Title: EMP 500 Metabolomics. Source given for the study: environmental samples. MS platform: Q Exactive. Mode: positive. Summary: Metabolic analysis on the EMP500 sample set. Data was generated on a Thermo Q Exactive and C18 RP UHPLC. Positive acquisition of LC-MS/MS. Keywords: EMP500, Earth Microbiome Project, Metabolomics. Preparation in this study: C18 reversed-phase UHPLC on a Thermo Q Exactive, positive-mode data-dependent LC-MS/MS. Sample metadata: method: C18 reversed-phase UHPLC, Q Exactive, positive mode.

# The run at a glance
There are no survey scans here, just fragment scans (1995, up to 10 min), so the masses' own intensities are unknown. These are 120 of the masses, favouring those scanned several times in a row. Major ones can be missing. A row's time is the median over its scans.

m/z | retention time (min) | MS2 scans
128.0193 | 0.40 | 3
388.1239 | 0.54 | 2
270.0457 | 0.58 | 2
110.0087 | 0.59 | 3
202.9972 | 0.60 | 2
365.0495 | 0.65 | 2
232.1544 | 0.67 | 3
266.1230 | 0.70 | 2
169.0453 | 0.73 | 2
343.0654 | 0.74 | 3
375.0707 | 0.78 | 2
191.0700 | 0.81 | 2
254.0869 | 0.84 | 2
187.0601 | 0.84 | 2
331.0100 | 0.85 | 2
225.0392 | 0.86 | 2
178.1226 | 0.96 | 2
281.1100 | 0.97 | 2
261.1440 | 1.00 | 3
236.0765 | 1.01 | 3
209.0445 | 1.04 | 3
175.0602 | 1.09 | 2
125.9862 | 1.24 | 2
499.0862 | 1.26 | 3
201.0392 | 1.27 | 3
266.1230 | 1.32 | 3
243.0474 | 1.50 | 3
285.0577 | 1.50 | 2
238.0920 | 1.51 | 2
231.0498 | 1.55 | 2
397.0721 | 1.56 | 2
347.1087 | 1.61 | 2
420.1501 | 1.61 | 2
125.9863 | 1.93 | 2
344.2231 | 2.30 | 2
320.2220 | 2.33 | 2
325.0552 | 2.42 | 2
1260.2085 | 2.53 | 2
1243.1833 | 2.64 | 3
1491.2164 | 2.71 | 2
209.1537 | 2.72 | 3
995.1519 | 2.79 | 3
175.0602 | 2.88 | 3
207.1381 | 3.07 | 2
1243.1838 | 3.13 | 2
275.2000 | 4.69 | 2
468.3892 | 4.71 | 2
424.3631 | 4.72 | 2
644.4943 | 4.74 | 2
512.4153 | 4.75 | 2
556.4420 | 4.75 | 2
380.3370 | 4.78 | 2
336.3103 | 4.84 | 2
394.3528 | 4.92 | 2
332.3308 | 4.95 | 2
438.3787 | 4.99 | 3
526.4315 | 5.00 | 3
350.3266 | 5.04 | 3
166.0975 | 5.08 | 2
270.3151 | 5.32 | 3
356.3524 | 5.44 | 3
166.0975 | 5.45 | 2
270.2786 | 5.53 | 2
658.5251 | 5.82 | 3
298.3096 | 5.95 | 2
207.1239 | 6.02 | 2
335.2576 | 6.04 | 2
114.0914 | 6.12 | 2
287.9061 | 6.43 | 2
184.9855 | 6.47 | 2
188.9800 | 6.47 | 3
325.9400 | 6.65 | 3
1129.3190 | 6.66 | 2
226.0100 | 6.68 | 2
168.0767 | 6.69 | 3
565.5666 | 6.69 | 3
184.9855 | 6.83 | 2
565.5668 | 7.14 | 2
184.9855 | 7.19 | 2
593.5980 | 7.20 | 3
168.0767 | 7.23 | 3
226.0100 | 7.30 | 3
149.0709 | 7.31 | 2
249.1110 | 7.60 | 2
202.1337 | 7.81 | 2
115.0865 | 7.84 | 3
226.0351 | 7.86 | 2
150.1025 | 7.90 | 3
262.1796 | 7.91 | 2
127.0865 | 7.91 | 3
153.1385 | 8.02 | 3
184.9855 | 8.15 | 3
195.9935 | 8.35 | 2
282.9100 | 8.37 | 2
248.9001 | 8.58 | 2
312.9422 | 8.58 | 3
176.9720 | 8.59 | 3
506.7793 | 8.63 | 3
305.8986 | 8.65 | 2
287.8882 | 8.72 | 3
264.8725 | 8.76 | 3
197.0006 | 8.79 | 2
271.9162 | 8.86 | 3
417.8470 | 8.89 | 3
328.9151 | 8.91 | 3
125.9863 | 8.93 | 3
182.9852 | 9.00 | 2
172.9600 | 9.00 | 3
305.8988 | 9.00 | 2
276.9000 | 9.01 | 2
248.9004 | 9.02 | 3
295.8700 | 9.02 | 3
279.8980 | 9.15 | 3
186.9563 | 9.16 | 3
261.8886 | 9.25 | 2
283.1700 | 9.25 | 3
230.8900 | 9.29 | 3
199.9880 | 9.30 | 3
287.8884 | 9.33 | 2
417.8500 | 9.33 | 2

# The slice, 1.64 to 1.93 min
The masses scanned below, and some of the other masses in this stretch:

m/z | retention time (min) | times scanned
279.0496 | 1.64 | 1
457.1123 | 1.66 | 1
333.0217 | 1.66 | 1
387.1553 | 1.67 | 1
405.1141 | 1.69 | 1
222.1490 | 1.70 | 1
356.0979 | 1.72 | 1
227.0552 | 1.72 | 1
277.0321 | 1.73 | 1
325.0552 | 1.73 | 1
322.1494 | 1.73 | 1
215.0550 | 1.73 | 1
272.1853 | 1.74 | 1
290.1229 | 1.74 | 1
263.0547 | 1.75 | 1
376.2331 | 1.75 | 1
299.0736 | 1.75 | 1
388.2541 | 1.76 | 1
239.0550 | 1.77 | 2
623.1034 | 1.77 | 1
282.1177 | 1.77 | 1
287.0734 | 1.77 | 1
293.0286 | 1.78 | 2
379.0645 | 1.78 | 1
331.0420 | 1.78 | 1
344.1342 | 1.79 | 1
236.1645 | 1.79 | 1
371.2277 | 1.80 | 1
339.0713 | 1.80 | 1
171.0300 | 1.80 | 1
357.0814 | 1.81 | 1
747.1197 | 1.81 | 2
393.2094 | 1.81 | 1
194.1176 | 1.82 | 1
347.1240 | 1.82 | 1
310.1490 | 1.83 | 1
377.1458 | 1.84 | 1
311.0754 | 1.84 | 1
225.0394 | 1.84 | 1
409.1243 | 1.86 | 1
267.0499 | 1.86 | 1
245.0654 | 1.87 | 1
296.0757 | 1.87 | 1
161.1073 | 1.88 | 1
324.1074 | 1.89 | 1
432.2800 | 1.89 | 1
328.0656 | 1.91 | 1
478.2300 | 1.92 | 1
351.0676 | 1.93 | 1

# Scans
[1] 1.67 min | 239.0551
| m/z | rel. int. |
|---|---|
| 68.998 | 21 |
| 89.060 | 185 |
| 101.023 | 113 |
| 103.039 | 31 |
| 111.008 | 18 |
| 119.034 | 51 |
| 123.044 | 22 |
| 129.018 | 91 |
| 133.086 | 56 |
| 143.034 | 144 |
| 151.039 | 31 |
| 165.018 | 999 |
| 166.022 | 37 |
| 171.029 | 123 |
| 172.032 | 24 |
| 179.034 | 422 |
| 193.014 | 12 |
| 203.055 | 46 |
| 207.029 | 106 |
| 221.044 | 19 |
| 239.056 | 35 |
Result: C11H11O6+; most likely C11H10O6 as [M+H]+. No structure assigned.
Assigned peaks:
- m/z 101.023 C4H5O3+
- m/z 119.034 C4H7O4+
- m/z 129.018 C5H5O4+
- m/z 143.034 C6H7O4+ (loss of C5H4O2)
- m/z 165.018 C8H5O4+ (loss of C3H6O2)
- m/z 171.029 C7H7O5+ (loss of C4H4O)
- m/z 179.034 C9H7O4+ (loss of C2H4O2)
- m/z 207.029 C10H7O5+ (loss of CH4O)
- m/z 239.056 C11H11O6+ (precursor)

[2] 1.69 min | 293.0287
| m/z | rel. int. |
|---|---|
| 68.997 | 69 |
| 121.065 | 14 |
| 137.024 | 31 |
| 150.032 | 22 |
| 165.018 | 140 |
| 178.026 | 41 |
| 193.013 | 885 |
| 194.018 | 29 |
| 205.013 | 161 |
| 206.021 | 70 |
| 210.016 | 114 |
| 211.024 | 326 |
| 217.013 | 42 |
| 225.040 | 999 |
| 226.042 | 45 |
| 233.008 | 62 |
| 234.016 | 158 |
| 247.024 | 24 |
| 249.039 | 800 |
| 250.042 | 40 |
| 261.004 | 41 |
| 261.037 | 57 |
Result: C13H9O8+; most likely C13H8O8 as [M+H]+. No structure assigned.
Assigned peaks:
- m/z 68.997 C3HO2+
- m/z 165.018 C8H5O4+
- m/z 193.013 C9H5O5+
- m/z 210.016 C9H6O6+•
- m/z 211.024 C9H7O6+ (loss of C4H2O2)
- m/z 234.016 C11H6O6+•
- m/z 249.039 C12H9O6+ (loss of CO2)

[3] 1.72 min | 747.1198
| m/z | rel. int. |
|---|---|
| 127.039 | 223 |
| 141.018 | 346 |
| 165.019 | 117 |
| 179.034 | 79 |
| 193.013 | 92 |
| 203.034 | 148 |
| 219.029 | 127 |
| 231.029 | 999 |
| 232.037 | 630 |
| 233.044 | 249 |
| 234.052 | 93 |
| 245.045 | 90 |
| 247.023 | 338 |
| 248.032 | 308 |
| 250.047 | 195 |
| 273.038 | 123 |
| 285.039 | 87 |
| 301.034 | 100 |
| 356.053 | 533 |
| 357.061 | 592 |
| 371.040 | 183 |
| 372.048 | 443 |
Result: Tentative composition C36H27O18+. Class: Tannins.
Assigned peaks:
- m/z 127.039 C6H7O3+
- m/z 141.018 C6H5O4+
- m/z 165.019 C8H5O4+
- m/z 179.034 C9H7O4+
- m/z 193.013 C9H5O5+
- m/z 203.034 C11H7O4+
- m/z 219.029 C11H7O5+
- m/z 231.029 C12H7O5+
- m/z 232.037 C12H8O5+•
- m/z 233.044 C12H9O5+
- m/z 245.045 C13H9O5+
- m/z 247.023 C12H7O6+
- m/z 248.032 C12H8O6+•
- m/z 250.047 C12H10O6+•
- m/z 273.038 C14H9O6+
- m/z 285.039 C15H9O6+
- m/z 301.034 C15H9O7+
- m/z 356.053 C18H12O8+•
- m/z 357.061 C18H13O8+
- m/z 371.040 C18H11O9+
- m/z 372.048 C18H12O9+•

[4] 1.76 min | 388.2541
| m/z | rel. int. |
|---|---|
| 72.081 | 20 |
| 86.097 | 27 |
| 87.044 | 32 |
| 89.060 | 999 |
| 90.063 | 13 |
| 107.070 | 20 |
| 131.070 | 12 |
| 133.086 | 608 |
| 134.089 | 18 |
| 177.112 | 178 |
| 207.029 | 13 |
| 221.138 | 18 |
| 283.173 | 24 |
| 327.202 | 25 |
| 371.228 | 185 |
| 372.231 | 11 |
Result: Octaethylene glycol, OCCOCCOCCOCCOCCOCCOCCOCCO; C16H34O9, [M+NH4]+. No standard was run. Class: Organooxygen compounds.
Possible structures for C16H34O9 [M+NH4]+ (probability):
- Octaethylene glycol, OCCOCCOCCOCCOCCOCCOCCOCCO, p=0.90
- not listed, p=0.10
Assigned peaks:
- m/z 89.060 C4H9O2+ (piece *CCOCCO)
- m/z 133.086 C6H13O3+ (piece *CCOCCOCCO)
- m/z 177.112 C8H17O4+ (piece *CCOCCOCCOCCO)
- m/z 371.228 C16H35O9+ (loss of NH3)

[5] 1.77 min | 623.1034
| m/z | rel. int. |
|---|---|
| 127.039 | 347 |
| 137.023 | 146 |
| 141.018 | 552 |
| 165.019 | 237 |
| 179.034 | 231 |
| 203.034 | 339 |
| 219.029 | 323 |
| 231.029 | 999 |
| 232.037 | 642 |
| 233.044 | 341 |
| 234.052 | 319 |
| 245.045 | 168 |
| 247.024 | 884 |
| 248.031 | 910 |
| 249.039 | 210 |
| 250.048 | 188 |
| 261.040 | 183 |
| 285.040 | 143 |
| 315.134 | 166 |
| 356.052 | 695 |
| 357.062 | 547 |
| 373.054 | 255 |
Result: [M+H]+ of C30H22O15; a weak lead is Oc1cc(O)cc(Oc2c(O)cc(O)cc2Oc2c(O)cc(Oc3c(O)cc(O)c(-c4c(O)cc(O)cc4O)c3O)cc2O)c1 or something close to it.
Assigned peaks:
- m/z 127.039 C6H7O3+
- m/z 137.023 C7H5O3+
- m/z 141.018 C6H5O4+
- m/z 165.019 C8H5O4+
- m/z 179.034 C9H7O4+
- m/z 203.034 C11H7O4+
- m/z 219.029 C11H7O5+
- m/z 231.029 C12H7O5+
- m/z 232.037 C12H8O5+•
- m/z 233.044 C12H9O5+
- m/z 234.052 C12H10O5+•
- m/z 245.045 C13H9O5+
- m/z 247.024 C12H7O6+
- m/z 248.031 C12H8O6+•
- m/z 249.039 C12H9O6+
- m/z 250.048 C12H10O6+•
- m/z 261.040 C13H9O6+
- m/z 285.040 C15H9O6+
- m/z 356.052 C18H12O8+•
- m/z 357.062 C18H13O8+
- m/z 373.054 C18H13O9+

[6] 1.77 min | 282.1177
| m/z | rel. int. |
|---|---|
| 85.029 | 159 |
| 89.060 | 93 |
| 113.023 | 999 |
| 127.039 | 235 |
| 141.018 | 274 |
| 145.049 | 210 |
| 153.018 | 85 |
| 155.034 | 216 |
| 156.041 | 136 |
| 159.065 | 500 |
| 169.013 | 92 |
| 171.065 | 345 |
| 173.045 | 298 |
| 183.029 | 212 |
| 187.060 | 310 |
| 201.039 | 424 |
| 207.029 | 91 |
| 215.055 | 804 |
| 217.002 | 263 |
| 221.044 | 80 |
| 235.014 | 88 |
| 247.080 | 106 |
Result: C10H20NO8+; most likely C10H16O8 as [M+NH4]+. No structure assigned.
Assigned peaks:
- m/z 85.029 C4H5O2+
- m/z 89.060 C4H9O2+
- m/z 113.023 C5H5O3+
- m/z 127.039 C6H7O3+
- m/z 141.018 C6H5O4+
- m/z 145.049 C6H9O4+
- m/z 153.018 C7H5O4+
- m/z 155.034 C7H7O4+
- m/z 156.041 C7H8O4+•
- m/z 159.065 C7H11O4+
- m/z 169.013 C7H5O5+
- m/z 171.065 C8H11O4+
- m/z 173.045 C7H9O5+
- m/z 183.029 C8H7O5+
- m/z 187.060 C8H11O5+
- m/z 201.039 C8H9O6+
- m/z 215.055 C9H11O6+

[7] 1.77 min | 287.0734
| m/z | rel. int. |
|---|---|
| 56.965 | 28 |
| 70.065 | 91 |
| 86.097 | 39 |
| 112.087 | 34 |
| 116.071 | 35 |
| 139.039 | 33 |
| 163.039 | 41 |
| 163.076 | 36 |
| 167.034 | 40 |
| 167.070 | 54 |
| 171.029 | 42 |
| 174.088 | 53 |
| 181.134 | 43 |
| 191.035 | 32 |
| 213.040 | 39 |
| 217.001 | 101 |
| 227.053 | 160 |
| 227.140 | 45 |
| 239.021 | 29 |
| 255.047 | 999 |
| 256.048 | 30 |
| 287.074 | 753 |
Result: Comes out with scan 6, and the two masses fit one molecule, C10H16O8, as [M+NH4]+ there and [M+Na]+ here. That would make the ion C10H16NaO8+.
Assigned peaks:
- m/z 163.039 C9H7O3+
- m/z 167.070 C9H11O3+
- m/z 171.029 C7H7O5+
- m/z 227.053 C8H12NaO6+ (loss of C2H4O2)
- m/z 255.047 C9H12NaO7+ (loss of CH4O)
- m/z 287.074 C10H16NaO8+ (precursor)

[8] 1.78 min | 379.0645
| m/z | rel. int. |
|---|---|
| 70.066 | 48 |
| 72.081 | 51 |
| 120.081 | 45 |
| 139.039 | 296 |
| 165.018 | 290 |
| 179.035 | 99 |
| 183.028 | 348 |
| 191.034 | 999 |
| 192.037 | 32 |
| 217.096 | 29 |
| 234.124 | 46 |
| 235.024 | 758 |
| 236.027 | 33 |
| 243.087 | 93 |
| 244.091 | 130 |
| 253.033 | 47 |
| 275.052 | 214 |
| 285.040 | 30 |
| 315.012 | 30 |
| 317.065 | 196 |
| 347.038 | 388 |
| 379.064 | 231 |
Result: Losses from the precursor: CH4O to 347.038. Low-mass fragments fit 72.081 C4H10N+. Formula candidates: C11H16N4O9P+ 0.36.

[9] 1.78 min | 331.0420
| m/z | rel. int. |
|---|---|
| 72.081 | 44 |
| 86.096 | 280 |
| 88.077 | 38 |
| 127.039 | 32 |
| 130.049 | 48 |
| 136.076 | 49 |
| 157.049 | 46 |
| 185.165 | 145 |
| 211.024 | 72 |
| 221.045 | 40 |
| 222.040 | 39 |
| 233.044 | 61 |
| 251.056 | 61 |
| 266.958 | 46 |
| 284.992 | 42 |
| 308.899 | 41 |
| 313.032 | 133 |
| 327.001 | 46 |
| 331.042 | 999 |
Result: Losses from the precursor: H2O to 313.032. Low-mass fragments fit 130.049 C5H8NO3+, 88.077 C4H10NO+, 86.096 C5H12N+, 72.081 C4H10N+. Possible markers: 86.096 (leucine or isoleucine immonium).

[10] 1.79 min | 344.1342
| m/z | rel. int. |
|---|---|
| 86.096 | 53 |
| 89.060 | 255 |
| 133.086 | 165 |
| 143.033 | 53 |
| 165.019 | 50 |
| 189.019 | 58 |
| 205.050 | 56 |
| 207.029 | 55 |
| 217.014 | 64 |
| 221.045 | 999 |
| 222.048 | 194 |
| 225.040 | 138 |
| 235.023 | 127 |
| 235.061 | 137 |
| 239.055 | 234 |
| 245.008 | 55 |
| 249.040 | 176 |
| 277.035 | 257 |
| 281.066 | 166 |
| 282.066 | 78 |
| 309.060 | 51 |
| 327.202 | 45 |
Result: Tentative composition C15H22NO8+. Much of the strong signal is not assigned to this ion.

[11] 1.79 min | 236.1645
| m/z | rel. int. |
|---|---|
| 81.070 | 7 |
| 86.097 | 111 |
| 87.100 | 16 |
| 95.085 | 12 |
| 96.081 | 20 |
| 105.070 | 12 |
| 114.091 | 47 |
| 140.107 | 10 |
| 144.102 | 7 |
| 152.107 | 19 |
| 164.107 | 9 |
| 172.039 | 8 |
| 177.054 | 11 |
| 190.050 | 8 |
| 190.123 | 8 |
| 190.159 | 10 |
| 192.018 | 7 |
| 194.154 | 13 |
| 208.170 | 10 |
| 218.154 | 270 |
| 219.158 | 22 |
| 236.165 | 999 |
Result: Ion formula C14H22NO2+; adduct and structure open. This scan alone may not settle the call.
Possible structures for C14H21NO2 [M+H]+ (probability):
- CC=CC=C1C=CC2NCC(CC)C(O)C12O, p=0.14
- JBIR-54, CCC=CC=CC(C)(O)C1=CC(=O)CC(C)N1, p=0.08
- CC1(C)CC(=O)C(=CN2CCCCC2)C(=O)C1, p=0.05
- 7-ethyl-1-azatricyclo[6.4.1.04,13]tridecane-6,12-dione, CCC1C(=O)CC2CCN3C(=O)CCCC1C23, p=0.05
- CC1CCCC(C2C(=O)CC(C)(C)CC2=O)=N1, p=0.03
- not listed, p=0.65
Assigned peaks:
- m/z 86.097 C5H12N+
- m/z 95.085 C7H11+
- m/z 96.081 C6H10N+
- m/z 105.070 C8H9+
- m/z 114.091 C6H12NO+
- m/z 152.107 C9H14NO+ (loss of C5H8O)
- m/z 194.154 C12H20NO+ (loss of C2H2O)
- m/z 218.154 C14H20NO+ (loss of H2O)
- m/z 236.165 C14H22NO2+ (precursor)

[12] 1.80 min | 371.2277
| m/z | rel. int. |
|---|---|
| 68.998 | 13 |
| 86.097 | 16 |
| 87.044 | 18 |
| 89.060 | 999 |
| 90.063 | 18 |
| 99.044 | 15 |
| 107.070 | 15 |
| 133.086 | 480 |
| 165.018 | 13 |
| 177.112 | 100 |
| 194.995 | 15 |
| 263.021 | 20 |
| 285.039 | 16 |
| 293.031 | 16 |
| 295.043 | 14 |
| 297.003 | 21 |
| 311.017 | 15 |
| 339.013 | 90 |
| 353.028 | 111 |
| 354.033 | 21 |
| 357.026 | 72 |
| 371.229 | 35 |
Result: Elutes with scan 4, and together they fit one molecule, C16H34O9, as [M+NH4]+ there and [M+H]+ here. [M+H]+ of C16H34O9, probably Octaethylene glycol, OCCOCCOCCOCCOCCOCCOCCOCCO. Class: Organooxygen compounds.
Possible structures for C16H34O9 [M+H]+ (probability):
- Octaethylene glycol, OCCOCCOCCOCCOCCOCCOCCOCCO, p=0.71
- not listed, p=0.29
Assigned peaks:
- m/z 89.060 C4H9O2+ (piece *CCOCCO)
- m/z 133.086 C6H13O3+ (piece *CCOCCOCCO)
- m/z 177.112 C8H17O4+ (piece *CCOCCOCCOCCO)
- m/z 371.229 C16H35O9+ (precursor)

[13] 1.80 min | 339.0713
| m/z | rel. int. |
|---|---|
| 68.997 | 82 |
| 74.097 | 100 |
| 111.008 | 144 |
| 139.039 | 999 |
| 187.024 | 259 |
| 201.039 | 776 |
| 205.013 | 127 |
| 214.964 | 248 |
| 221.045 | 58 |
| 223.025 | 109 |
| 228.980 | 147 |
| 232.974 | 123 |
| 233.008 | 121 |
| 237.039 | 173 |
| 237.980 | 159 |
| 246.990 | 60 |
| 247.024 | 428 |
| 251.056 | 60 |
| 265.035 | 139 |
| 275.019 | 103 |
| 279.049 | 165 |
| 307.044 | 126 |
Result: Ion formula C15H15O9+; adduct and structure open. Another ion of the same compound would help confirm this.
Assigned peaks:
- m/z 68.997 C3HO2+
- m/z 111.008 C5H3O3+
- m/z 139.039 C7H7O3+
- m/z 187.024 C7H7O6+
- m/z 201.039 C8H9O6+
- m/z 221.045 C11H9O5+
- m/z 223.025 C10H7O6+
- m/z 237.039 C11H9O6+
- m/z 247.024 C12H7O6+ (loss of C3H8O3)
- m/z 251.056 C12H11O6+ (loss of C3H4O3)
- m/z 265.035 C12H9O7+ (loss of C3H6O2)
- m/z 275.019 C13H7O7+
- m/z 279.049 C13H11O7+ (loss of C2H4O2)
- m/z 307.044 C14H11O8+ (loss of CH4O)

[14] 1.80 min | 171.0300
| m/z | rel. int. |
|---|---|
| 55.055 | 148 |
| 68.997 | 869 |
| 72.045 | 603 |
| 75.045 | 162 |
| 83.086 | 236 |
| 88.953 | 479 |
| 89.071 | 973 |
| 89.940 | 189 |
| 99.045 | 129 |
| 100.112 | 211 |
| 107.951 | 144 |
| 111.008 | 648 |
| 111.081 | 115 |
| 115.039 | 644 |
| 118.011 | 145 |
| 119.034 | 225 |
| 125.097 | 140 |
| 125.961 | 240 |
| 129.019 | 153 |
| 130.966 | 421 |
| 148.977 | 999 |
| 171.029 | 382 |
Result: Losses from the precursor: C2H2O to 129.019. Low-mass fragments fit 129.019 C5H5O4+, 115.039 C5H7O3+, 111.008 C5H3O3+, 99.045 C5H7O2+.

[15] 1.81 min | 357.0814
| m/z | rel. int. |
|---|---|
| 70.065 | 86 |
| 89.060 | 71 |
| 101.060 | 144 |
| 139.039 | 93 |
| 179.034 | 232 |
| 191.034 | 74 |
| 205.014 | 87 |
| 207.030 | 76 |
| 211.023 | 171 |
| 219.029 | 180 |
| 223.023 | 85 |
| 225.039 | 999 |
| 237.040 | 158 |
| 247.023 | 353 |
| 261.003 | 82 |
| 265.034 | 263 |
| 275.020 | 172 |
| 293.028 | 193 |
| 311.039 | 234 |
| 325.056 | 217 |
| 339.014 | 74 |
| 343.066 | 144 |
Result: Ion formula C15H17O10+; adduct and structure open.
Assigned peaks:
- m/z 89.060 C4H9O2+
- m/z 101.060 C5H9O2+
- m/z 139.039 C7H7O3+
- m/z 179.034 C9H7O4+
- m/z 191.034 C10H7O4+
- m/z 207.030 C10H7O5+
- m/z 211.023 C9H7O6+
- m/z 219.029 C11H7O5+
- m/z 223.023 C10H7O6+
- m/z 225.039 C10H9O6+
- m/z 237.040 C11H9O6+
- m/z 247.023 C12H7O6+
- m/z 265.034 C12H9O7+ (loss of C3H8O3)
- m/z 275.020 C13H7O7+
- m/z 293.028 C13H9O8+
- m/z 311.039 C13H11O9+ (loss of C2H6O)
- m/z 325.056 C14H13O9+ (loss of CH4O)
- m/z 343.066 C14H15O10+ (loss of CH2)

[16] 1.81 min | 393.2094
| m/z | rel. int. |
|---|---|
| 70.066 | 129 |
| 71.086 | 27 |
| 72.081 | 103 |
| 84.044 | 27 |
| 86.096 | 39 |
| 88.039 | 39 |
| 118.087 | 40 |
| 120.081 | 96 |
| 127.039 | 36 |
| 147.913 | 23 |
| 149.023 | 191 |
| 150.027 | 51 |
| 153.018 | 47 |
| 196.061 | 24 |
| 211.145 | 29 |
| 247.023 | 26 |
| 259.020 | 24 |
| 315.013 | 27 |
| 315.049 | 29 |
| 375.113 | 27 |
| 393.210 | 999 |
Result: Comes out with scan 4, and together they fit one molecule, C16H34O9, as [M+NH4]+ there and [M+Na]+ here. Going by this scan only: Low-mass fragments fit 120.081 C8H10N+, 118.087 C5H12NO2+, 88.039 C3H6NO2+, 86.096 C5H12N+, 84.044 C4H6NO+, 72.081 C4H10N+, 71.086 C5H11+, 70.066 C4H8N+. Possible markers: 120.081 (phenylalanine immonium), 86.096 (leucine or isoleucine immonium), 70.066 (proline immonium).

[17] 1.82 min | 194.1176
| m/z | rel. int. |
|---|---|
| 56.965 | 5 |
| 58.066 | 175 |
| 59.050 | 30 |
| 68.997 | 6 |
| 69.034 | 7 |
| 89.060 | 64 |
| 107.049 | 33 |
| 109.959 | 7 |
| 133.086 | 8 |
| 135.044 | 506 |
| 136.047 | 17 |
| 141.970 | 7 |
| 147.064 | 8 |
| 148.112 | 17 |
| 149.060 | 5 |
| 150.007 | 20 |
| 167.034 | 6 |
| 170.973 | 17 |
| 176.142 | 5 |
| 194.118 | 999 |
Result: C11H16NO2+; most likely C11H16NO2 as [M]+. No structure assigned.
Possible structures for C11H16NO2 [M]+ (probability):
- (4-carboxyphenyl)methyl-trimethylazanium, C[N+](C)(C)Cc1ccc(C(=O)O)cc1, p=0.57
- (3-carboxyphenyl)methyl-trimethylazanium, C[N+](C)(C)Cc1cccc(C(=O)O)c1, p=0.06
- not listed, p=0.37
Assigned peaks:
- m/z 58.066 C3H8N+
- m/z 59.050 C3H7O+
- m/z 107.049 C7H7O+ (loss of C4H9NO)
- m/z 135.044 C8H7O2+ (loss of C3H9N)
- m/z 194.118 C11H16NO2+ (precursor)

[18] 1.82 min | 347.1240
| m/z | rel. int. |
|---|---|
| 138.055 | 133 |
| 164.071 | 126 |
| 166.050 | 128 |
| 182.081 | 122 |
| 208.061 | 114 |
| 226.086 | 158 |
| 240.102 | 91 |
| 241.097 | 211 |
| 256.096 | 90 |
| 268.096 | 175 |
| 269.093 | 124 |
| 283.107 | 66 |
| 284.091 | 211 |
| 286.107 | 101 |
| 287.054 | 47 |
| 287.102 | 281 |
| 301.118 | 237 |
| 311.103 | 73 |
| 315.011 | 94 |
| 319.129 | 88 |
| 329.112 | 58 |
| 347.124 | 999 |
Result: C17H19N2O6+; most likely C17H18N2O6 as [M+H]+. No structure assigned.
Assigned peaks:
- m/z 138.055 C7H8NO2+
- m/z 164.071 C9H10NO2+
- m/z 166.050 C8H8NO3+
- m/z 182.081 C9H12NO3+
- m/z 208.061 C10H10NO4+
- m/z 226.086 C14H12NO2+
- m/z 240.102 C15H14NO2+
- m/z 241.097 C14H13N2O2+
- m/z 256.096 C15H14NO3+ (loss of C2H5NO3)
- m/z 268.096 C16H14NO3+ (loss of CH5NO3)
- m/z 269.093 C15H13N2O3+ (loss of C2H6O3)
- m/z 283.107 C16H15N2O3+ (loss of CH2O2 + H2O)
- m/z 284.091 C16H14NO4+ (loss of CH5NO2)
- m/z 286.107 C16H16NO4+ (loss of CH3NO2)
- m/z 287.054 C15H11O6+ (loss of C2H8N2)
- m/z 287.102 C15H15N2O4+ (loss of C2H4O2)
- m/z 301.118 C16H17N2O4+ (loss of CH2O2)
- m/z 311.103 C17H15N2O4+ (loss of 2 H2O)
- m/z 319.129 C16H19N2O5+ (loss of CO)
- m/z 329.112 C17H17N2O5+ (loss of H2O)
- m/z 347.124 C17H19N2O6+ (precursor)

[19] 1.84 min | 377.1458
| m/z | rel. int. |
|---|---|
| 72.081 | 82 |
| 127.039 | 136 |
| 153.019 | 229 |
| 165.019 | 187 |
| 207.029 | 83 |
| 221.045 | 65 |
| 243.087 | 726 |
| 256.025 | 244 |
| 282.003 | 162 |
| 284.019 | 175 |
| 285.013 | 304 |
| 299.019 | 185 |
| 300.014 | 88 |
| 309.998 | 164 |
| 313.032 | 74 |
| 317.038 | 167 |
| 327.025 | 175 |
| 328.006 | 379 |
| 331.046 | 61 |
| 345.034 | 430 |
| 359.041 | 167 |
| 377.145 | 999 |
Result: Tentatively Riboflavin, Cc1cc2nc3c(=O)[nH]c(=O)nc-3n(CC(O)C(O)C(O)CO)c2cc1C (C17H20N4O6, [M+H]+). Much of the strong signal is not assigned to this ion.

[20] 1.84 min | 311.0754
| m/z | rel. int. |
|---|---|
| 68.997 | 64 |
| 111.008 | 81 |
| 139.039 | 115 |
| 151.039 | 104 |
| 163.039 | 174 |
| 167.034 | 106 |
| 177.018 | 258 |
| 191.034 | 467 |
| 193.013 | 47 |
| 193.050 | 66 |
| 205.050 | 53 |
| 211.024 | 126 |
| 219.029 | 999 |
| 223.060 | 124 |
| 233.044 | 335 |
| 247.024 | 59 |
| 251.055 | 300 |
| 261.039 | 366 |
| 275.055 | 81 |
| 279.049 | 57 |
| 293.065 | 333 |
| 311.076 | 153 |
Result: C14H15O8+; most likely C14H14O8 as [M+H]+. No structure assigned.
Assigned peaks:
- m/z 68.997 C3HO2+
- m/z 111.008 C5H3O3+
- m/z 139.039 C7H7O3+
- m/z 151.039 C8H7O3+
- m/z 163.039 C9H7O3+
- m/z 167.034 C8H7O4+
- m/z 177.018 C9H5O4+
- m/z 191.034 C10H7O4+
- m/z 193.013 C9H5O5+
- m/z 193.050 C10H9O4+
- m/z 205.050 C11H9O4+
- m/z 211.024 C9H7O6+
- m/z 219.029 C11H7O5+ (loss of C3H8O3)
- m/z 223.060 C11H11O5+ (loss of C3H4O3)
- m/z 233.044 C12H9O5+ (loss of C2H6O3)
- m/z 247.024 C12H7O6+
- m/z 251.055 C12H11O6+ (loss of C2H4O2)
- m/z 261.039 C13H9O6+
- m/z 275.055 C14H11O6+ (loss of 2 H2O)
- m/z 279.049 C13H11O7+ (loss of CH4O)
- m/z 293.065 C14H13O7+ (loss of H2O)
- m/z 311.076 C14H15O8+ (precursor)

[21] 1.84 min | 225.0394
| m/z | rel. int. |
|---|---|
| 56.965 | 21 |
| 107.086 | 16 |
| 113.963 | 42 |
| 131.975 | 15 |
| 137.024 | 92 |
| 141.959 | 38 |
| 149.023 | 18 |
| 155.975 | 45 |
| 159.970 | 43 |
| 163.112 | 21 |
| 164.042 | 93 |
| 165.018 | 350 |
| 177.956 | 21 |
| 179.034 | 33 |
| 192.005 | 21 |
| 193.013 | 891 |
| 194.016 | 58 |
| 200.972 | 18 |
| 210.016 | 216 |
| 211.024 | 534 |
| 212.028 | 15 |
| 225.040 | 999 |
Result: Ion formula C10H9O6+; adduct and structure open.
Assigned peaks:
- m/z 137.024 C7H5O3+ (loss of C3H4O3)
- m/z 165.018 C8H5O4+ (loss of C2H4O2)
- m/z 193.013 C9H5O5+ (loss of CH4O)
- m/z 210.016 C9H6O6+•
- m/z 211.024 C9H7O6+ (loss of CH2)
- m/z 225.040 C10H9O6+ (precursor)

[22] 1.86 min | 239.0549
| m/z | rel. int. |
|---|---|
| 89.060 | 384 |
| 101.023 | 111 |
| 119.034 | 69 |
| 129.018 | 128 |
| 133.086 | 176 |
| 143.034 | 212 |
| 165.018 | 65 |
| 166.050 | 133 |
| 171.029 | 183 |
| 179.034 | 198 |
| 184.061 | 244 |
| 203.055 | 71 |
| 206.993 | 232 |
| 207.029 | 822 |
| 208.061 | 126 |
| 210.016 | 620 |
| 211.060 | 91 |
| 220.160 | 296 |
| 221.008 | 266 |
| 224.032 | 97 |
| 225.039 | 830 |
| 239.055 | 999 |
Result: Ion formula C11H11O6+; adduct and structure open.
Assigned peaks:
- m/z 101.023 C4H5O3+
- m/z 119.034 C4H7O4+
- m/z 129.018 C5H5O4+
- m/z 143.034 C6H7O4+ (loss of C5H4O2)
- m/z 165.018 C8H5O4+ (loss of C3H6O2)
- m/z 171.029 C7H7O5+ (loss of C4H4O)
- m/z 179.034 C9H7O4+ (loss of C2H4O2)
- m/z 207.029 C10H7O5+ (loss of CH4O)
- m/z 210.016 C9H6O6+•
- m/z 211.060 C10H11O5+ (loss of CO)
- m/z 224.032 C10H8O6+•
- m/z 225.039 C10H9O6+ (loss of CH2)
- m/z 239.055 C11H11O6+ (precursor)

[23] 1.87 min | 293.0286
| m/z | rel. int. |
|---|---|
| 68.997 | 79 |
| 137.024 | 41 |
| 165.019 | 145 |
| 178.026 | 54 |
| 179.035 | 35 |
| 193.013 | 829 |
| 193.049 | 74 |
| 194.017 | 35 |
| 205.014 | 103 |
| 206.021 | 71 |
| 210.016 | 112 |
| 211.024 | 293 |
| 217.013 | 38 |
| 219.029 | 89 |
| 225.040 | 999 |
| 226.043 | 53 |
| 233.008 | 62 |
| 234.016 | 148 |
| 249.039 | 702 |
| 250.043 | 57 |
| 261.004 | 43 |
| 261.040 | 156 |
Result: Tentative composition C13H9O8+.
Assigned peaks:
- m/z 68.997 C3HO2+
- m/z 137.024 C7H5O3+
- m/z 165.019 C8H5O4+
- m/z 193.013 C9H5O5+
- m/z 193.049 C10H9O4+ (loss of C3O4)
- m/z 210.016 C9H6O6+•
- m/z 211.024 C9H7O6+ (loss of C4H2O2)
- m/z 219.029 C11H7O5+ (loss of C2H2O3)
- m/z 234.016 C11H6O6+•
- m/z 249.039 C12H9O6+ (loss of CO2)

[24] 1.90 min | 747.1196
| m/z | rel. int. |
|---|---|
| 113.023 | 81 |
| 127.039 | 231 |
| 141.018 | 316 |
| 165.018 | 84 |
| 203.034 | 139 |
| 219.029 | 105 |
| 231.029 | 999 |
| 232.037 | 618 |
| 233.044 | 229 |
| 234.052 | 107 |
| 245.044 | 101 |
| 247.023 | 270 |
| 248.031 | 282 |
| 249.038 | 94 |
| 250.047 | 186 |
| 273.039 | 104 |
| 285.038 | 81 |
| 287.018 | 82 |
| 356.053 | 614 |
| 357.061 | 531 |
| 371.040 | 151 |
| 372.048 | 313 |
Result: Tentative composition C36H27O18+. Class: Tannins.
Assigned peaks:
- m/z 113.023 C5H5O3+
- m/z 127.039 C6H7O3+
- m/z 141.018 C6H5O4+
- m/z 165.018 C8H5O4+
- m/z 203.034 C11H7O4+
- m/z 219.029 C11H7O5+
- m/z 231.029 C12H7O5+
- m/z 232.037 C12H8O5+•
- m/z 233.044 C12H9O5+
- m/z 234.052 C12H10O5+•
- m/z 245.044 C13H9O5+
- m/z 247.023 C12H7O6+
- m/z 248.031 C12H8O6+•
- m/z 249.038 C12H9O6+
- m/z 250.047 C12H10O6+•
- m/z 273.039 C14H9O6+
- m/z 285.038 C15H9O6+
- m/z 356.053 C18H12O8+•
- m/z 357.061 C18H13O8+
- m/z 371.040 C18H11O9+
- m/z 372.048 C18H12O9+•

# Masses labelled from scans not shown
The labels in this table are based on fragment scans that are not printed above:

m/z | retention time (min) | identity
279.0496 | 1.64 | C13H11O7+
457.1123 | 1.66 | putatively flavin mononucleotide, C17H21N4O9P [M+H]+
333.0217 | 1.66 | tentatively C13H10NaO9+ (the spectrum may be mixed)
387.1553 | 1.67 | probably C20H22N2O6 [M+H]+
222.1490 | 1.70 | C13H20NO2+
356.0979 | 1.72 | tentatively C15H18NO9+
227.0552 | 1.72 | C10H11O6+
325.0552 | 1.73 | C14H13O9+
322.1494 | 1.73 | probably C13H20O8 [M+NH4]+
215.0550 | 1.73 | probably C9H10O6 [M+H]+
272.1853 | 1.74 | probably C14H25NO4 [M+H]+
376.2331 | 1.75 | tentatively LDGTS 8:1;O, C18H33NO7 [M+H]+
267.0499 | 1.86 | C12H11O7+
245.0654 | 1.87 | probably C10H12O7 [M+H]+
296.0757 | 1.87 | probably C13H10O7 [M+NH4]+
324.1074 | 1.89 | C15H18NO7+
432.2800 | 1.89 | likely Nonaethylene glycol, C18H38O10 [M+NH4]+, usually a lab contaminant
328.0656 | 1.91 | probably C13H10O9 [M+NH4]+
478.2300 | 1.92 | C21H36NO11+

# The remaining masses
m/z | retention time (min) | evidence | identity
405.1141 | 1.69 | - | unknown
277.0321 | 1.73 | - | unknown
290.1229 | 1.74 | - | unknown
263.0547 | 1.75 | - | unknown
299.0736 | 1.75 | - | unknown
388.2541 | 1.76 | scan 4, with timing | probably [M+NH4]+ of the molecule that gives 371.2277 (likely Octaethylene glycol), usually a lab contaminant
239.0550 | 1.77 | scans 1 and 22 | probably C11H10O6 [M+H]+
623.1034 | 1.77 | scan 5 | tentatively Oc1cc(O)cc(Oc2c(O)cc(O)cc2Oc2c(O)cc(Oc3c(O)cc(O)c(-c4c(O)cc(O)cc4O)c3O)cc2O)c1 or an isomer, C30H22O15 [M+H]+
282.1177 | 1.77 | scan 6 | probably C10H16O8 [M+NH4]+
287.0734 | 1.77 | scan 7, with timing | probably [M+Na]+ of the molecule that gives 282.1177 (C10H16O8)
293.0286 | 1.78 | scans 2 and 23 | probably C13H8O8 [M+H]+
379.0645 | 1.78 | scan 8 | unknown
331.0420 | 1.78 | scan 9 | unknown
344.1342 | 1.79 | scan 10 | tentatively C15H22NO8+ (the spectrum may be mixed)
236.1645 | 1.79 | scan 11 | probably C14H22NO2+
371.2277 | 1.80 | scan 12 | likely Octaethylene glycol, C16H34O9 [M+H]+, usually a lab contaminant
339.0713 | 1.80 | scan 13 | probably C15H15O9+
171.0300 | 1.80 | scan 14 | unknown
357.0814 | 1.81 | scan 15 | C15H17O10+
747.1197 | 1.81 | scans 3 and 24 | tentatively C36H27O18+
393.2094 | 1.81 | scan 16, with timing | probably [M+Na]+ of the molecule that gives 371.2277 (likely Octaethylene glycol), usually a lab contaminant
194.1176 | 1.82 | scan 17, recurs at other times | probably C11H16NO2 [M]+ (perhaps background, or a peak's tail)
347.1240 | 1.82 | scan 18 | probably C17H18N2O6 [M+H]+
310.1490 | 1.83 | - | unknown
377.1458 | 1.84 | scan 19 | tentatively Riboflavin, C17H20N4O6 [M+H]+ (the spectrum may be mixed)
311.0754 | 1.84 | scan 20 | probably C14H14O8 [M+H]+
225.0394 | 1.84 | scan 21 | C10H9O6+
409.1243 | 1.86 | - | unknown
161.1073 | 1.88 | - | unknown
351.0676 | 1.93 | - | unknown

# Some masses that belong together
- At 1.77 min, 2 masses probably come from one molecule, C10H16O8: 282.1177 [M+NH4]+ and 287.0734 [M+Na]+.
- At 1.80 min, 3 masses probably come from one molecule, likely Octaethylene glycol (C16H34O9), usually a lab contaminant: 371.2277 [M+H]+, 393.2094 [M+Na]+ and 388.2541 [M+NH4]+.